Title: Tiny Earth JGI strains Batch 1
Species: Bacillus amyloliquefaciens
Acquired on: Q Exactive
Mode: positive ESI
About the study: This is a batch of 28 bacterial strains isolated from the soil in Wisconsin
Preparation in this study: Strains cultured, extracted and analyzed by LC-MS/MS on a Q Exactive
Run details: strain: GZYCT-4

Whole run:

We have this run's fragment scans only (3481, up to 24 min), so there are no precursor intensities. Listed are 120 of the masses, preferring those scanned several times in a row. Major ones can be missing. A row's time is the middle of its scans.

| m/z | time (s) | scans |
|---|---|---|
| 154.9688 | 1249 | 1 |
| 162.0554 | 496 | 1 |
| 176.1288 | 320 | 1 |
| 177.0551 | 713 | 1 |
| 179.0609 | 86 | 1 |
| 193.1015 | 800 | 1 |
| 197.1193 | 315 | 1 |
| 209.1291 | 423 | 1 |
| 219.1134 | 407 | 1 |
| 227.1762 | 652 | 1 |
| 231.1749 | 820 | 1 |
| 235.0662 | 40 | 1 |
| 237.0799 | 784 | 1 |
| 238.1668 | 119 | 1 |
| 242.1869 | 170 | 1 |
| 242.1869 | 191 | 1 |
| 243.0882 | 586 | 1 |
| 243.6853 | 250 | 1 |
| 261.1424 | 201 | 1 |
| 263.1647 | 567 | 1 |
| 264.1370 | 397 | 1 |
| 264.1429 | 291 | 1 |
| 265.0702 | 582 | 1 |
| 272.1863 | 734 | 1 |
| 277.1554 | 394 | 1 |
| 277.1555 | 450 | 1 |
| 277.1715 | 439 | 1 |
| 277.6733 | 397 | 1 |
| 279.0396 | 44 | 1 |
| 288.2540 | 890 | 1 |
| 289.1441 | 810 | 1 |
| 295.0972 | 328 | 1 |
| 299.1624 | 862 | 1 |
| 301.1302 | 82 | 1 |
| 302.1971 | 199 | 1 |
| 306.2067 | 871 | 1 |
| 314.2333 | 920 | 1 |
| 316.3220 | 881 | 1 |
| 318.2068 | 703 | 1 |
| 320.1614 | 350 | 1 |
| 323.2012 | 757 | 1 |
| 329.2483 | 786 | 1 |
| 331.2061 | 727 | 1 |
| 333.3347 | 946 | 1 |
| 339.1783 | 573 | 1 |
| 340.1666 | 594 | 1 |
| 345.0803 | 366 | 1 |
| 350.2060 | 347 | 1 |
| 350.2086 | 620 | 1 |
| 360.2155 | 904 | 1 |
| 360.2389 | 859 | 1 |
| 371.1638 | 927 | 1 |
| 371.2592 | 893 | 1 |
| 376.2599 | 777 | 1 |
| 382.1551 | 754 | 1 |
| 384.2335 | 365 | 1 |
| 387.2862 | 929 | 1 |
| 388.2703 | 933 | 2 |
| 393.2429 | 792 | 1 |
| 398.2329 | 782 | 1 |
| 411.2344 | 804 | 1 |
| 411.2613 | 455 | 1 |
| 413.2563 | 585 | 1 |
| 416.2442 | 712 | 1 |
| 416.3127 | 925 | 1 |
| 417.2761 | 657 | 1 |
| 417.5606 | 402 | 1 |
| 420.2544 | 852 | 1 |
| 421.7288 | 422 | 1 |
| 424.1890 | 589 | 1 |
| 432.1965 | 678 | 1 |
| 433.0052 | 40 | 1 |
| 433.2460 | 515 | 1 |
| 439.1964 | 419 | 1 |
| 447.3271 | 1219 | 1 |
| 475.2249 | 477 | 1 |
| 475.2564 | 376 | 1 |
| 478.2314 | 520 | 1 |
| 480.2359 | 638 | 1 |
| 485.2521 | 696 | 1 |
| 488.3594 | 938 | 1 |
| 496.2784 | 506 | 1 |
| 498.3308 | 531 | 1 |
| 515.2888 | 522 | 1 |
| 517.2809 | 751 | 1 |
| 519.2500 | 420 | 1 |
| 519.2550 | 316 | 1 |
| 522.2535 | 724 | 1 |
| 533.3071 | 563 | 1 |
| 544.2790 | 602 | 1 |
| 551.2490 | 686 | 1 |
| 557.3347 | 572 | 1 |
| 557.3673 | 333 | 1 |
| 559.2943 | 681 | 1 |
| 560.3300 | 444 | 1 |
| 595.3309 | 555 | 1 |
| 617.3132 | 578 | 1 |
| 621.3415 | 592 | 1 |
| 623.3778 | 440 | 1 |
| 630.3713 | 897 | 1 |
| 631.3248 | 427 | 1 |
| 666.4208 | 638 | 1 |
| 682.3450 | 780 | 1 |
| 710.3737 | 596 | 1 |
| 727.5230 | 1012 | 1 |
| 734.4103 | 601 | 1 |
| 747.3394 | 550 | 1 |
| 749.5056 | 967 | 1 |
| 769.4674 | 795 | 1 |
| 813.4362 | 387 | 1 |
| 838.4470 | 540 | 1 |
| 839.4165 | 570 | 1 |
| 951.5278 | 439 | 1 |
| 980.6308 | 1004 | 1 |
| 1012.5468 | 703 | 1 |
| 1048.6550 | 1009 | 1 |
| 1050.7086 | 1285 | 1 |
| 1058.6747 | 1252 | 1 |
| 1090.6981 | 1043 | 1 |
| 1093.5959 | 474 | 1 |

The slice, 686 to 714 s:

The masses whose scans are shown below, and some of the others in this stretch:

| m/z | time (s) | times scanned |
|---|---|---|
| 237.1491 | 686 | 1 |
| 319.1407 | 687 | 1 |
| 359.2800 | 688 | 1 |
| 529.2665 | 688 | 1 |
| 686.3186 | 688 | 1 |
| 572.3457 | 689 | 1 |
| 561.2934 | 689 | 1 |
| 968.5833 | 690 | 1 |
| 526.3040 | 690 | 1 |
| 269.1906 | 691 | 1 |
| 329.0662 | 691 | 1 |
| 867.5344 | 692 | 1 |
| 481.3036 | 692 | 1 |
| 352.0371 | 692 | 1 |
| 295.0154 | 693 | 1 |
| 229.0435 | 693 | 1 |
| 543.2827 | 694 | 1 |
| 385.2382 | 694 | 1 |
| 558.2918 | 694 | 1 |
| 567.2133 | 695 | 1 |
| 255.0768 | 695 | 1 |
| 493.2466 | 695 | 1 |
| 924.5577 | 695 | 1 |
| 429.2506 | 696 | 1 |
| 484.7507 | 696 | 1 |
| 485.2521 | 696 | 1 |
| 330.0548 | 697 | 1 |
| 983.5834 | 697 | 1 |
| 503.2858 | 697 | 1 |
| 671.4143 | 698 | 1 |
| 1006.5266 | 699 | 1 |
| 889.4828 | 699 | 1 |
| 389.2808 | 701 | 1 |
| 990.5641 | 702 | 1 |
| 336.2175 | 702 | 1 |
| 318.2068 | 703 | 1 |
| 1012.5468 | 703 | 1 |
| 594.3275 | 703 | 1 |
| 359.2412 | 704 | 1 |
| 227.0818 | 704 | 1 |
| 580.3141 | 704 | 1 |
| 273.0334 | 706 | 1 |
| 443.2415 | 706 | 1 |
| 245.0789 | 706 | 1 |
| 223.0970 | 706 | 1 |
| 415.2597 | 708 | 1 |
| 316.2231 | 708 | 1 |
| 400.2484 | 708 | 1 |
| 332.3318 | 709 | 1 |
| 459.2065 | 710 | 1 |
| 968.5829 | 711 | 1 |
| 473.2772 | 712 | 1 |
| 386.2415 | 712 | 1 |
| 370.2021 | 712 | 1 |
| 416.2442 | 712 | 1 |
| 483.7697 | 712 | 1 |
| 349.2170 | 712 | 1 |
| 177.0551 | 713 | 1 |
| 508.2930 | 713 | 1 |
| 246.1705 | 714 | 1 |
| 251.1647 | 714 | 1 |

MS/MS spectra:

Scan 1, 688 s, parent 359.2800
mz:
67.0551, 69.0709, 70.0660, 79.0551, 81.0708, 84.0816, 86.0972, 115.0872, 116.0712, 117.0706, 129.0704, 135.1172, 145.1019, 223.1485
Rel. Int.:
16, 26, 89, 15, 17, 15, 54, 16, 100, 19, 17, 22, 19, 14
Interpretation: Low-mass fragments fit 145.1019 C11H13+, 135.1172 C10H15+, 129.0704 C10H9+, 117.0706 C9H9+, 116.0712 C5H10NO2+, 115.0872 C5H11N2O+, 86.0972 C5H12N+. Possible markers: 86.0972 (leucine or isoleucine immonium).

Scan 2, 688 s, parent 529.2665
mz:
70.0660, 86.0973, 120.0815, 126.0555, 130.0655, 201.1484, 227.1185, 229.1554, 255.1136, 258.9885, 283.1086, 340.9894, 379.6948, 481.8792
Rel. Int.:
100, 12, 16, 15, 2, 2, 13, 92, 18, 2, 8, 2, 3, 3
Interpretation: Likely formula C27H36N4O7 ([M+H]+, ion C27H37N4O7+). Another ion of the same compound would help confirm this. Confidence 0.75.
Peak formulas, by exact mass: m/z 70.0660 C4H8N+ | m/z 86.0973 C5H12N+ | m/z 120.0815 C8H10N+ | m/z 126.0555 C6H8NO2+ | m/z 227.1185 C14H15N2O+ | m/z 229.1554 C11H21N2O3+ | m/z 255.1136 C15H15N2O2+ | m/z 283.1086 C16H15N2O3+

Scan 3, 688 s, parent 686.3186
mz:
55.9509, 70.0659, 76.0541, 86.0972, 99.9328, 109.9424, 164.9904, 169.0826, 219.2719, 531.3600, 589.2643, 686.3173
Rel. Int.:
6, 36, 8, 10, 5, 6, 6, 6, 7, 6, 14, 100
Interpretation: Likely formula C35H45N5O8 ([M+Na]+, ion C35H45N5NaO8+). Another ion of the same compound would help confirm this. Confidence 0.71.
Peak formulas, by exact mass: m/z 70.0659 C4H8N+ | m/z 86.0972 C5H12N+ | m/z 169.0826 C4H13N2O5+ | m/z 531.3600 C32H45N5O2+• | m/z 589.2643 C30H38N4NaO7+ (C5H7NO lost) | m/z 686.3173 C35H45N5NaO8+ precursor

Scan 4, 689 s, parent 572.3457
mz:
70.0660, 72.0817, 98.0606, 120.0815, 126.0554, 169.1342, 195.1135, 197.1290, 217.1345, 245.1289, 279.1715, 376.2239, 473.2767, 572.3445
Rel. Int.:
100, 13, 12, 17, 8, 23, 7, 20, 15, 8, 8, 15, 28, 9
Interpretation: Tentatively CC(C)CC(NC(=O)C(Cc1ccccc1)NC(=O)C1CCCN1C(=O)C1CCCN1C(=O)C(N)C(C)C)C(=O)O or a related isomer (C30H45N5O6, [M+H]+). Confidence 0.51.
Peak formulas, by exact mass: m/z 70.0660 C4H8N+ | m/z 72.0817 C4H10N+ | m/z 98.0606 C5H8NO+ | m/z 120.0815 C8H10N+ | m/z 126.0554 C6H8NO2+ | m/z 169.1342 C9H17N2O+ | m/z 195.1135 C10H15N2O2+ | m/z 197.1290 C10H17N2O2+ | m/z 217.1345 C13H17N2O+ | m/z 245.1289 C14H17N2O2+ | m/z 279.1715 C15H23N2O3+ | m/z 376.2239 C20H30N3O4+ | m/z 473.2767 C25H37N4O5+ (C5H9NO lost) | m/z 572.3445 C30H46N5O6+ precursor

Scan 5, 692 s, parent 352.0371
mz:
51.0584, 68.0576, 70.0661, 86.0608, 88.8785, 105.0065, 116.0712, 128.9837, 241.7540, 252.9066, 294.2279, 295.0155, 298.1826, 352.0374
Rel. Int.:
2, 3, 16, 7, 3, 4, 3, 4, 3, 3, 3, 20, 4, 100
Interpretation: The ion is C15H11N3NaO4S+. Another ion of the same compound would help confirm this.

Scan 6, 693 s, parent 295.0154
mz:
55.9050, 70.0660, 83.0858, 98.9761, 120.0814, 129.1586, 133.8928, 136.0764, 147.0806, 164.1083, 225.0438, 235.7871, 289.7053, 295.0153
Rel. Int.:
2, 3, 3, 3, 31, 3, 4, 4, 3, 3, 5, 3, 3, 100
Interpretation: The ion is C13H8N2NaO3S+. Another ion of the same compound would help confirm this.

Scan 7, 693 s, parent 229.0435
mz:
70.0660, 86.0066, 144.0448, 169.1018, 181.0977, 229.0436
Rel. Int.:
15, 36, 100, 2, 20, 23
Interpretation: Likely Indothiazinone, O=C(c1nccs1)c1c[nH]c2ccccc12 (C12H8N2OS, [M+H]+). Confidence 0.79.
Chance of each structure for C12H8N2OS [M+H]+: Indothiazinone, O=C(c1nccs1)c1c[nH]c2ccccc12 (0.79) | other (0.21)
Peak formulas, by exact mass: m/z 86.0066 C3H4NS+ | m/z 144.0448 C9H6NO+ (piece *C(=O)c1c[nH]c2ccccc12) | m/z 229.0436 C12H9N2OS+ precursor

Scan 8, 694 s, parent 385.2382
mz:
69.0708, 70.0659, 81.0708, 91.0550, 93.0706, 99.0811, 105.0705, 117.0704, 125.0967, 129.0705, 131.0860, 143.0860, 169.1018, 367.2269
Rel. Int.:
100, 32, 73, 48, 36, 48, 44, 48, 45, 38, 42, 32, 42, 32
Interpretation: Losses from the precursor: H2O to 367.2269. Low-mass fragments fit 169.1018 C13H13+, 143.0860 C11H11+, 131.0860 C10H11+, 129.0705 C10H9+, 125.0967 C8H13O+, 117.0704 C9H9+, 105.0705 C8H9+, 99.0811 C6H11O+, 93.0706 C7H9+, 91.0550 C7H7+. Possible markers: 91.0550 (benzyl or tropylium).

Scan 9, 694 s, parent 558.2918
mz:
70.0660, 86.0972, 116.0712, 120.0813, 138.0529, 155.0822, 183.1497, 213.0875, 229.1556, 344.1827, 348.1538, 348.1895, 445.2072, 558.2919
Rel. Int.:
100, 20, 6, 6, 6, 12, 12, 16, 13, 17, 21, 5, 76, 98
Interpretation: Best ion formula, uncertain: C26H41N5NaO7+. Another ion of the same compound would help confirm this. Confidence 0.61.
Peak formulas, by exact mass: m/z 70.0660 C4H8N+ | m/z 86.0972 C5H12N+ | m/z 116.0712 C5H10NO2+ | m/z 120.0813 C8H10N+ | m/z 138.0529 C5H9NNaO2+ | m/z 155.0822 C7H11N2O2+ | m/z 183.1497 C10H19N2O+ | m/z 213.0875 C9H13N2O4+ | m/z 229.1556 C11H21N2O3+ | m/z 344.1827 C15H26N3O6+ | m/z 348.1895 C13H26N5O6+ | m/z 445.2072 C20H30N4NaO6+ | m/z 558.2919 C26H41N5NaO7+ precursor

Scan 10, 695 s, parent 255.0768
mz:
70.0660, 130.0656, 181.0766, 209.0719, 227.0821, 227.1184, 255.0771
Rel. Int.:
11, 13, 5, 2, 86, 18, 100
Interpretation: Likely formula C14H10N2O3 ([M+H]+, ion C14H11N2O3+). This scan alone may not settle the call. Confidence 0.91.
Chance of each structure for C14H10N2O3 [M+H]+: 9H-Pyrido(3,4-b)indole-3-carboxylic acid, 1-acetyl-, CC(=O)c1nc(C(=O)O)cc2c1[nH]c1ccccc12 (0.13) | O=C(O)c1cc2c([nH]c3ccccc32)c(C=CO)n1 (in silico) (0.04) | 5-methyl-4-oxo-1H-1,10-phenanthroline-2-carboxylic acid, Cc1cc2cccnc2c2[nH]c(C(=O)O)cc(=O)c12 (0.03) | other (0.80)
Peak formulas, by exact mass: m/z 130.0656 C9H8N+ | m/z 181.0766 C12H9N2+ (C2H2O3 lost) | m/z 227.0821 C13H11N2O2+ (CO lost) | m/z 255.0771 C14H11N2O3+ precursor

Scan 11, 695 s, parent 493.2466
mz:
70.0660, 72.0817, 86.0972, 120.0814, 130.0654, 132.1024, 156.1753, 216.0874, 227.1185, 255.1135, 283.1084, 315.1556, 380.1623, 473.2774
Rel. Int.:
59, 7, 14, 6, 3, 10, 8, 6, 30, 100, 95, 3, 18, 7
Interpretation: Low-mass fragments fit 156.1753 C10H22N+, 132.1024 C6H14NO2+, 120.0814 C8H10N+, 86.0972 C5H12N+.

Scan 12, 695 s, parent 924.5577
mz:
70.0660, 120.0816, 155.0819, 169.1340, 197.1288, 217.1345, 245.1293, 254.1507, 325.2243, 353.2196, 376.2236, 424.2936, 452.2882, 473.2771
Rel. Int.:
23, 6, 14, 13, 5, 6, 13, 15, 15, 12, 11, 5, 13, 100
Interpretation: Best ion formula, uncertain: C47H74N9O10+. Confidence 0.65.
Peak formulas, by exact mass: m/z 70.0660 C4H8N+ | m/z 120.0816 C8H10N+ | m/z 155.0819 C7H11N2O2+ | m/z 169.1340 C9H17N2O+ | m/z 197.1288 C10H17N2O2+ | m/z 217.1345 C13H17N2O+ | m/z 245.1293 C14H17N2O2+ | m/z 254.1507 C12H20N3O3+ | m/z 353.2196 C17H29N4O4+

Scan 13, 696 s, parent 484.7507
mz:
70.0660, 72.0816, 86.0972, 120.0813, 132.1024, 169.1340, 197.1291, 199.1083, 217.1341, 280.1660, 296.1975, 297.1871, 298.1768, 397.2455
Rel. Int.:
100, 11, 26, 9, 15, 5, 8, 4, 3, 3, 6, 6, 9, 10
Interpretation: Low-mass fragments fit 132.1024 C6H14NO2+, 120.0813 C8H10N+, 86.0972 C5H12N+. Possible markers: 86.0972 (leucine or isoleucine immonium).

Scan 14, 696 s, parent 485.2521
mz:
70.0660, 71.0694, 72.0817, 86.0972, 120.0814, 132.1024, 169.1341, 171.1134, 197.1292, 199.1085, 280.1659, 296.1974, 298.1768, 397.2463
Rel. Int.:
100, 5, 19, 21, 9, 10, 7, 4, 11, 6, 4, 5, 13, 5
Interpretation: Likely formula C24H32N6O5 ([M+H]+, ion C24H33N6O5+). Confidence 0.74.
Peak formulas, by exact mass: m/z 70.0660 C4H8N+ | m/z 72.0817 C4H10N+ | m/z 86.0972 C5H12N+ | m/z 120.0814 C8H10N+ | m/z 132.1024 C6H14NO2+ | m/z 169.1341 C9H17N2O+ | m/z 171.1134 C8H15N2O2+ | m/z 197.1292 C10H17N2O2+ | m/z 199.1085 C9H15N2O3+ | m/z 280.1659 C14H22N3O3+ | m/z 296.1974 C15H26N3O3+ | m/z 298.1768 C14H24N3O4+

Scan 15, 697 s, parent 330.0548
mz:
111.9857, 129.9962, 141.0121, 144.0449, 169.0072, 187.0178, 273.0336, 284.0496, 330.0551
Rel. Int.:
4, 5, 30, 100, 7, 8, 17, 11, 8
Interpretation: Likely Indolokine A3, O=C(O)CNC(=O)c1csc(C(=O)c2c[nH]c3ccccc23)n1 (C15H11N3O4S, [M+H]+). Confidence 0.79.
Chance of each structure for C15H11N3O4S [M+H]+: Indolokine A3, O=C(O)CNC(=O)c1csc(C(=O)c2c[nH]c3ccccc23)n1 (0.79) | other (0.21)
Peak formulas, by exact mass: m/z 111.9857 C4H2NOS+ | m/z 129.9962 C4H4NO2S+ | m/z 141.0121 C5H5N2OS+ | m/z 144.0449 C9H6NO+ (piece *C(=O)c1c[nH]c2ccccc12) | m/z 169.0072 C6H5N2O2S+ | m/z 273.0336 C13H9N2O3S+ (C2H3NO lost) | m/z 284.0496 C14H10N3O2S+ (CH2O2 lost) | m/z 330.0551 C15H12N3O4S+ precursor

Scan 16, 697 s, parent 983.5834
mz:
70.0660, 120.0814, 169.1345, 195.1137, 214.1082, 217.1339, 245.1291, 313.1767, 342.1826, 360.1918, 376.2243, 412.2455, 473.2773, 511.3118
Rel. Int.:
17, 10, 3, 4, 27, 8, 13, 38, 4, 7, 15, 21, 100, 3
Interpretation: Likely formula C24H40N4O6 ([2M+Na]+, ion C48H80N8NaO12+). Another ion of the same compound would help confirm this. Confidence 0.73.
Peak formulas, by exact mass: m/z 70.0660 C4H8N+ | m/z 120.0814 C8H10N+ | m/z 195.1137 C10H15N2O2+ | m/z 214.1082 C10H16NO4+ | m/z 217.1339 C13H17N2O+ | m/z 245.1291 C14H17N2O2+ | m/z 342.1826 C19H24N3O3+

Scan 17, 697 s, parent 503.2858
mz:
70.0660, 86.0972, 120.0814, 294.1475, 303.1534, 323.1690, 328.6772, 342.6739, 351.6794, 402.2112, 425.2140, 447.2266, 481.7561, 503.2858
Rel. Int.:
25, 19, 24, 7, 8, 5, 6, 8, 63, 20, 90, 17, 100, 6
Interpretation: Best ion formula, uncertain: C24H40N4NaO6+. Another ion of the same compound would help confirm this.

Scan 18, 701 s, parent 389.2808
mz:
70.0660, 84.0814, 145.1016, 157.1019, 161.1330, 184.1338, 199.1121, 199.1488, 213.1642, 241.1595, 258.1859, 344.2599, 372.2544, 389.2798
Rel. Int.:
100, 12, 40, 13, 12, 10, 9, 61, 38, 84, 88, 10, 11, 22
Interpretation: Losses from the precursor: NH3 to 372.2544. Low-mass fragments fit 161.1330 C12H17+, 157.1019 C12H13+, 145.1016 C11H13+, 84.0814 C5H10N+.

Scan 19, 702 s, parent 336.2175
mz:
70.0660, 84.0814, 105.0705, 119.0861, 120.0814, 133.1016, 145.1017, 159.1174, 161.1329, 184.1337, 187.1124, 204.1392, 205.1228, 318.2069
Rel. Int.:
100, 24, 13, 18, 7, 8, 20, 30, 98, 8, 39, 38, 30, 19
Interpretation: Likely formula C19H29NO4 ([M+H]+, ion C19H30NO4+). Confidence 0.80.
Peak formulas, by exact mass: m/z 70.0660 C4H8N+ | m/z 84.0814 C5H10N+ | m/z 105.0705 C8H9+ | m/z 119.0861 C9H11+ | m/z 120.0814 C8H10N+ | m/z 133.1016 C10H13+ | m/z 145.1017 C11H13+ | m/z 159.1174 C12H15+ | m/z 161.1329 C12H17+ | m/z 184.1337 C10H18NO2+ | m/z 187.1124 C13H15O+ | m/z 204.1392 C13H18NO+ | m/z 205.1228 C13H17O2+ | m/z 318.2069 C19H28NO3+ (H2O lost)

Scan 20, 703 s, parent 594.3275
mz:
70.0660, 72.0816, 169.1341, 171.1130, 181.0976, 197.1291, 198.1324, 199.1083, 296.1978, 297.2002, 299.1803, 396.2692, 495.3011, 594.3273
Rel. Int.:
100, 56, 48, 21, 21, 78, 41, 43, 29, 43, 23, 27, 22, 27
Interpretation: Likely formula C30H45N5O6 ([M+Na]+, ion C30H45N5NaO6+). Another ion of the same compound would help confirm this. Confidence 0.83.
Peak formulas, by exact mass: m/z 70.0660 C4H8N+ | m/z 72.0816 C4H10N+ | m/z 169.1341 C9H17N2O+ | m/z 171.1130 C8H15N2O2+ | m/z 181.0976 C9H13N2O2+ | m/z 197.1291 C10H17N2O2+ | m/z 198.1324 C6H17N5NaO+ | m/z 199.1083 C9H15N2O3+ | m/z 296.1978 C15H26N3O3+ | m/z 299.1803 C23H23+ | m/z 594.3273 C30H45N5NaO6+ precursor

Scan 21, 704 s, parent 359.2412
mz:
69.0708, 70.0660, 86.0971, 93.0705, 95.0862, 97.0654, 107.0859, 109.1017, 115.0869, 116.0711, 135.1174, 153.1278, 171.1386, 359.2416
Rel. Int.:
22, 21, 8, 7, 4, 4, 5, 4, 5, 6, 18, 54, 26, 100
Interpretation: Low-mass fragments fit 153.1278 C10H17O+, 135.1174 C10H15+, 116.0711 C5H10NO2+, 115.0869 C5H11N2O+, 109.1017 C8H13+, 107.0859 C8H11+, 97.0654 C6H9O+, 95.0862 C7H11+, 93.0705 C7H9+, 86.0971 C5H12N+. Possible markers: 86.0971 (leucine or isoleucine immonium).

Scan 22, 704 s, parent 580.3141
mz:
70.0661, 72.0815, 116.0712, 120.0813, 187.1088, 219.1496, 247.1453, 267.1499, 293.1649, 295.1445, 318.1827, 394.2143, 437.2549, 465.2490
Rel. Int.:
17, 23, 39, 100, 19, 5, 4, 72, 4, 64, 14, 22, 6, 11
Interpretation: Likely CC(NC(=O)C(NC(=O)C(Cc1ccccc1)NC(=O)C(N)Cc1ccccc1)C(C)C)C(=O)N1CCCC1C(=O)O or a close isomer (C31H41N5O6, [M+H]+). Confidence 0.75.
Peak formulas, by exact mass: m/z 70.0661 C4H8N+ | m/z 72.0815 C4H10N+ | m/z 116.0712 C5H10NO2+ | m/z 120.0813 C8H10N+ | m/z 187.1088 C8H15N2O3+ | m/z 219.1496 C13H19N2O+ | m/z 247.1453 C14H19N2O2+ | m/z 267.1499 C17H19N2O+ | m/z 295.1445 C18H19N2O2+ | m/z 318.1827 C17H24N3O3+ | m/z 394.2143 C23H28N3O3+

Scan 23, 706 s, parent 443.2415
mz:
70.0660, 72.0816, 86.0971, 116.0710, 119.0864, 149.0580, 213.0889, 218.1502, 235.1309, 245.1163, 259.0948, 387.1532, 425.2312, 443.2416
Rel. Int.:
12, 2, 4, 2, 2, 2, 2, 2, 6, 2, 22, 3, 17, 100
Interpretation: Losses from the precursor: H2O to 425.2312. Low-mass fragments fit 119.0864 C9H11+, 116.0710 C5H10NO2+, 86.0971 C5H12N+. Possible markers: 86.0971 (leucine or isoleucine immonium).

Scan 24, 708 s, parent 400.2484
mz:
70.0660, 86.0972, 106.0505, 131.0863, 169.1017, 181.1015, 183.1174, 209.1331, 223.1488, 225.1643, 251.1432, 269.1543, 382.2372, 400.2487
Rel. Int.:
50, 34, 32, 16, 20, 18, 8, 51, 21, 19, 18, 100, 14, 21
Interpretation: Losses from the precursor: H2O to 382.2372. Low-mass fragments fit 169.1017 C13H13+, 131.0863 C10H11+, 106.0505 C3H8NO3+, 86.0972 C5H12N+. Possible markers: 86.0972 (leucine or isoleucine immonium).

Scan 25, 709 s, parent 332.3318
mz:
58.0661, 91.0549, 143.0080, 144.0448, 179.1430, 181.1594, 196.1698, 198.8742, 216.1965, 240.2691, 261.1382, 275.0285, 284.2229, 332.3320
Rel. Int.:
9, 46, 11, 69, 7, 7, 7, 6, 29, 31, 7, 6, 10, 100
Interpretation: The ion is C23H42N+. This scan alone may not settle the call.

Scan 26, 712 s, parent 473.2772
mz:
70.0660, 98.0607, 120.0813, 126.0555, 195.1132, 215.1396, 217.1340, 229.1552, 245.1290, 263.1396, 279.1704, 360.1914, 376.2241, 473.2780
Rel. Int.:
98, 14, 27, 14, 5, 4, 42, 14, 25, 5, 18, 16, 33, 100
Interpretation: Likely formula C25H36N4O5 ([M+H]+, ion C25H37N4O5+). Confidence 1.00. Likely class: Polypeptides.
Chance of each structure for C25H36N4O5 [M+H]+: CC(C)CC(NC(=O)C(Cc1ccccc1)NC(=O)C1CCCN1C(=O)C1CCCN1)C(=O)O (in silico) (0.16) | CCC(C)C(NC(=O)C(Cc1ccccc1)NC(=O)C1CCCN1C(=O)C1CCCN1)C(=O)O (in silico) (0.07) | other (0.77)
Peak formulas, by exact mass: m/z 70.0660 C4H8N+ | m/z 98.0607 C5H8NO+ | m/z 120.0813 C8H10N+ | m/z 126.0555 C6H8NO2+ | m/z 195.1132 C10H15N2O2+ | m/z 217.1340 C13H17N2O+ | m/z 229.1552 C11H21N2O3+ | m/z 245.1290 C14H17N2O2+ | m/z 263.1396 C14H19N2O3+ | m/z 279.1704 C15H23N2O3+ | m/z 376.2241 C20H30N3O4+ (C5H7NO lost) | m/z 473.2780 C25H37N4O5+ precursor

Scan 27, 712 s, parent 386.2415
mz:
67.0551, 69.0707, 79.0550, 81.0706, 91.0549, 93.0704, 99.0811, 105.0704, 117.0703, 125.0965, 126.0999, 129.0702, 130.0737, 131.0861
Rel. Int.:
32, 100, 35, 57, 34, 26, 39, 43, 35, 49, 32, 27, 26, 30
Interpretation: Low-mass fragments fit 131.0861 C10H11+, 129.0702 C10H9+, 125.0965 C8H13O+, 117.0703 C9H9+, 105.0704 C8H9+, 99.0811 C6H11O+, 93.0704 C7H9+, 91.0549 C7H7+, 81.0706 C6H9+, 79.0550 C6H7+. Possible markers: 91.0549 (benzyl or tropylium).

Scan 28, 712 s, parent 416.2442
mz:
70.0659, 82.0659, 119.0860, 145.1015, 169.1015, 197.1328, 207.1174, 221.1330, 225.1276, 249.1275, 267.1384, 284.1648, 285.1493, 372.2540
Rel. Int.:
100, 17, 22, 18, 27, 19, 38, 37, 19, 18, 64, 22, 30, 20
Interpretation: Best ion formula, uncertain: C24H34NO5+. Confidence 0.87.
Peak formulas, by exact mass: m/z 70.0659 C4H8N+ | m/z 82.0659 C5H8N+ | m/z 119.0860 C9H11+ | m/z 145.1015 C11H13+ | m/z 169.1015 C13H13+ | m/z 197.1328 C15H17+ | m/z 207.1174 C16H15+ | m/z 221.1330 C17H17+ | m/z 225.1276 C16H17O+ | m/z 267.1384 C18H19O2+ | m/z 284.1648 C18H22NO2+ | m/z 285.1493 C18H21O3+ | m/z 372.2540 C23H34NO3+ (CO2 lost)

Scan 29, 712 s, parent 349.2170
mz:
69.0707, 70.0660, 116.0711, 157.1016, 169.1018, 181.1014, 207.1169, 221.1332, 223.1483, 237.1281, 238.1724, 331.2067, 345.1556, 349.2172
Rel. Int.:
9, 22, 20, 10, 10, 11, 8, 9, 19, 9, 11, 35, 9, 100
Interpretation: Losses from the precursor: H2O to 331.2067. Low-mass fragments fit 169.1018 C13H13+, 157.1016 C12H13+, 116.0711 C5H10NO2+.

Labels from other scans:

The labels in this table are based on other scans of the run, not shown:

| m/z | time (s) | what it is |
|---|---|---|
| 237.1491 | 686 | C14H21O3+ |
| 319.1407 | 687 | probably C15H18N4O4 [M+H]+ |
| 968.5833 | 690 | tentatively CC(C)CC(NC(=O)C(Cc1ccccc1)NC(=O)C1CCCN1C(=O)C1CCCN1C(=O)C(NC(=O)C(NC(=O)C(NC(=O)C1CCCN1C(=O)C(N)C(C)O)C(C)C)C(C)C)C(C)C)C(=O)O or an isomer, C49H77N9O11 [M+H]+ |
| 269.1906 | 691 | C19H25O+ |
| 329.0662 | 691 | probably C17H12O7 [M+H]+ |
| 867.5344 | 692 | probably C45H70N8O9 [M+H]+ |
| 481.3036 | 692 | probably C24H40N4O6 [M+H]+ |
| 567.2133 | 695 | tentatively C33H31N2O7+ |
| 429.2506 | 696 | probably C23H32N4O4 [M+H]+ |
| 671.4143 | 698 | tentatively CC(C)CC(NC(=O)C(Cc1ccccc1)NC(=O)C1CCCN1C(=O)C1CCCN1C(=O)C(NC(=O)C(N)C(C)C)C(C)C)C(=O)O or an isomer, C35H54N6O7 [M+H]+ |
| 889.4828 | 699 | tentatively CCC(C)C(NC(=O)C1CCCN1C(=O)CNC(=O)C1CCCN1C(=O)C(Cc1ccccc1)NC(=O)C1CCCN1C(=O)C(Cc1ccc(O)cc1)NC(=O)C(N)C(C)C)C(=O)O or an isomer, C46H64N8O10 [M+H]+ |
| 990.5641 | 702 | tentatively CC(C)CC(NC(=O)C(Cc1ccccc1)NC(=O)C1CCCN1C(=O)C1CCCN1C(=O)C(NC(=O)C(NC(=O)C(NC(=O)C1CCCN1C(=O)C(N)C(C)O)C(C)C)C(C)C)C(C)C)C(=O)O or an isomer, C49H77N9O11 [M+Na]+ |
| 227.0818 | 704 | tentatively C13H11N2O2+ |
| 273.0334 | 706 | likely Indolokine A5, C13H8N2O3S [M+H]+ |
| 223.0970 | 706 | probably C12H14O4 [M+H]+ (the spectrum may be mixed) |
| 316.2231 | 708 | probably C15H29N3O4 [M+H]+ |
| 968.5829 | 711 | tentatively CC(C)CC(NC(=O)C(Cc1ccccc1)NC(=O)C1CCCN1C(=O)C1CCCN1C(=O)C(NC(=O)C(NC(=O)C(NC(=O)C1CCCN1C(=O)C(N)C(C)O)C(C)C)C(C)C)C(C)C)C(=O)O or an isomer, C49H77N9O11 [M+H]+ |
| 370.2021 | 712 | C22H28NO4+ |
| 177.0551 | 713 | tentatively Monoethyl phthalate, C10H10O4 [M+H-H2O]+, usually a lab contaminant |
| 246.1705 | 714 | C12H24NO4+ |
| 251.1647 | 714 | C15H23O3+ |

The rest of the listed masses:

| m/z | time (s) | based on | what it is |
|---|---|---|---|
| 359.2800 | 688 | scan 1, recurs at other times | unassigned (perhaps background, or a peak's tail) |
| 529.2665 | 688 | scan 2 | probably C27H36N4O7 [M+H]+ |
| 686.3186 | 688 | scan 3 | probably C35H45N5O8 [M+Na]+ |
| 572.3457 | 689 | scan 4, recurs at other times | tentatively CC(C)CC(NC(=O)C(Cc1ccccc1)NC(=O)C1CCCN1C(=O)C1CCCN1C(=O)C(N)C(C)C)C(=O)O or an isomer, C30H45N5O6 [M+H]+ (perhaps background, or a peak's tail) |
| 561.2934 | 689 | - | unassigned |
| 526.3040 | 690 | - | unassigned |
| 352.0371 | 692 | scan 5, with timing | probably [M+Na]+ of the molecule that gives 330.0548 (likely Indolokine A3) |
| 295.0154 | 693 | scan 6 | probably C13H8N2NaO3S+ |
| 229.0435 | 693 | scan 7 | likely Indothiazinone, C12H8N2OS [M+H]+ |
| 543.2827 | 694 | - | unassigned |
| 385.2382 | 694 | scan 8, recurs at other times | unassigned (perhaps background, or a peak's tail) |
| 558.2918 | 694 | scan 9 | tentatively C26H41N5NaO7+ |
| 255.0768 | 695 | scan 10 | probably C14H10N2O3 [M+H]+ |
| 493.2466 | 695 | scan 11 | unassigned |
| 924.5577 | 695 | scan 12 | tentatively C47H74N9O10+ |
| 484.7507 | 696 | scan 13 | unassigned |
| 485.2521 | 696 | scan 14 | probably C24H32N6O5 [M+H]+ |
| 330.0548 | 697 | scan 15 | likely Indolokine A3, C15H11N3O4S [M+H]+ |
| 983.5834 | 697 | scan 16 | probably C24H40N4O6 [2M+Na]+ |
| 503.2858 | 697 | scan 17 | tentatively C24H40N4NaO6+ |
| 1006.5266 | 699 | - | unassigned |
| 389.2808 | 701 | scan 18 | unassigned |
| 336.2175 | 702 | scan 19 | probably C19H29NO4 [M+H]+ |
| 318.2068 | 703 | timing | probably [M+H-H2O]+ of the molecule that gives 336.2175 (C19H29NO4) |
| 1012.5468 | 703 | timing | probably [M+2Na-H]+ of the molecule that gives 990.5641 (C49H77N9O11) |
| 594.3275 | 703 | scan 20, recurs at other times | probably C30H45N5O6 [M+Na]+ (perhaps background, or a peak's tail) |
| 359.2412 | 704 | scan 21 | unassigned |
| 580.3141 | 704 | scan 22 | likely CC(NC(=O)C(NC(=O)C(Cc1ccccc1)NC(=O)C(N)Cc1ccccc1)C(C)C)C(=O)N1CCCC1C(=O)O or an isomer, C31H41N5O6 [M+H]+ |
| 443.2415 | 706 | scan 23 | unassigned |
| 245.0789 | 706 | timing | probably [M+Na]+ of the molecule that gives 223.0970 (C12H14O4) |
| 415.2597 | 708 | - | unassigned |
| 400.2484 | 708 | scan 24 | unassigned |
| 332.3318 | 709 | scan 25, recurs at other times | probably C23H42N+ (perhaps background, or a peak's tail) |
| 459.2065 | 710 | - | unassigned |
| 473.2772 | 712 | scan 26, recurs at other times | probably C25H36N4O5 [M+H]+ (perhaps background, or a peak's tail) |
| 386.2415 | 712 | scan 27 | unassigned |
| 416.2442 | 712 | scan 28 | tentatively C24H34NO5+ |
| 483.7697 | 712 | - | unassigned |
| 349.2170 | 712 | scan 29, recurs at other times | unassigned (perhaps background, or a peak's tail) |
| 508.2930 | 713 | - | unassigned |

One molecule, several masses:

- At 697 s, 2 masses probably come from one molecule, likely Indolokine A3 (C15H11N3O4S): 330.0548 [M+H]+ and 352.0371 [M+Na]+.
- At 702 s, 2 masses probably come from one molecule, tentatively CC(C)CC(NC(=O)C(Cc1ccccc1)NC(=O)C1CCCN1C(=O)C1CCCN1C(=O)C(NC(=O)C(NC(=O)C(NC(=O)C1CCCN1C(=O)C(N)C(C)O)C(C)C)C(C)C)C(C)C)C(=O)O or an isomer (C49H77N9O11): 990.5641 [M+Na]+ and 1012.5468 [M+2Na-H]+.
- At 702 s, 2 masses probably come from one molecule, C19H29NO4: 336.2175 [M+H]+ and 318.2068 [M+H-H2O]+.
- At 706 s, 2 masses probably come from one molecule, C12H14O4: 223.0970 [M+H]+ and 245.0789 [M+Na]+.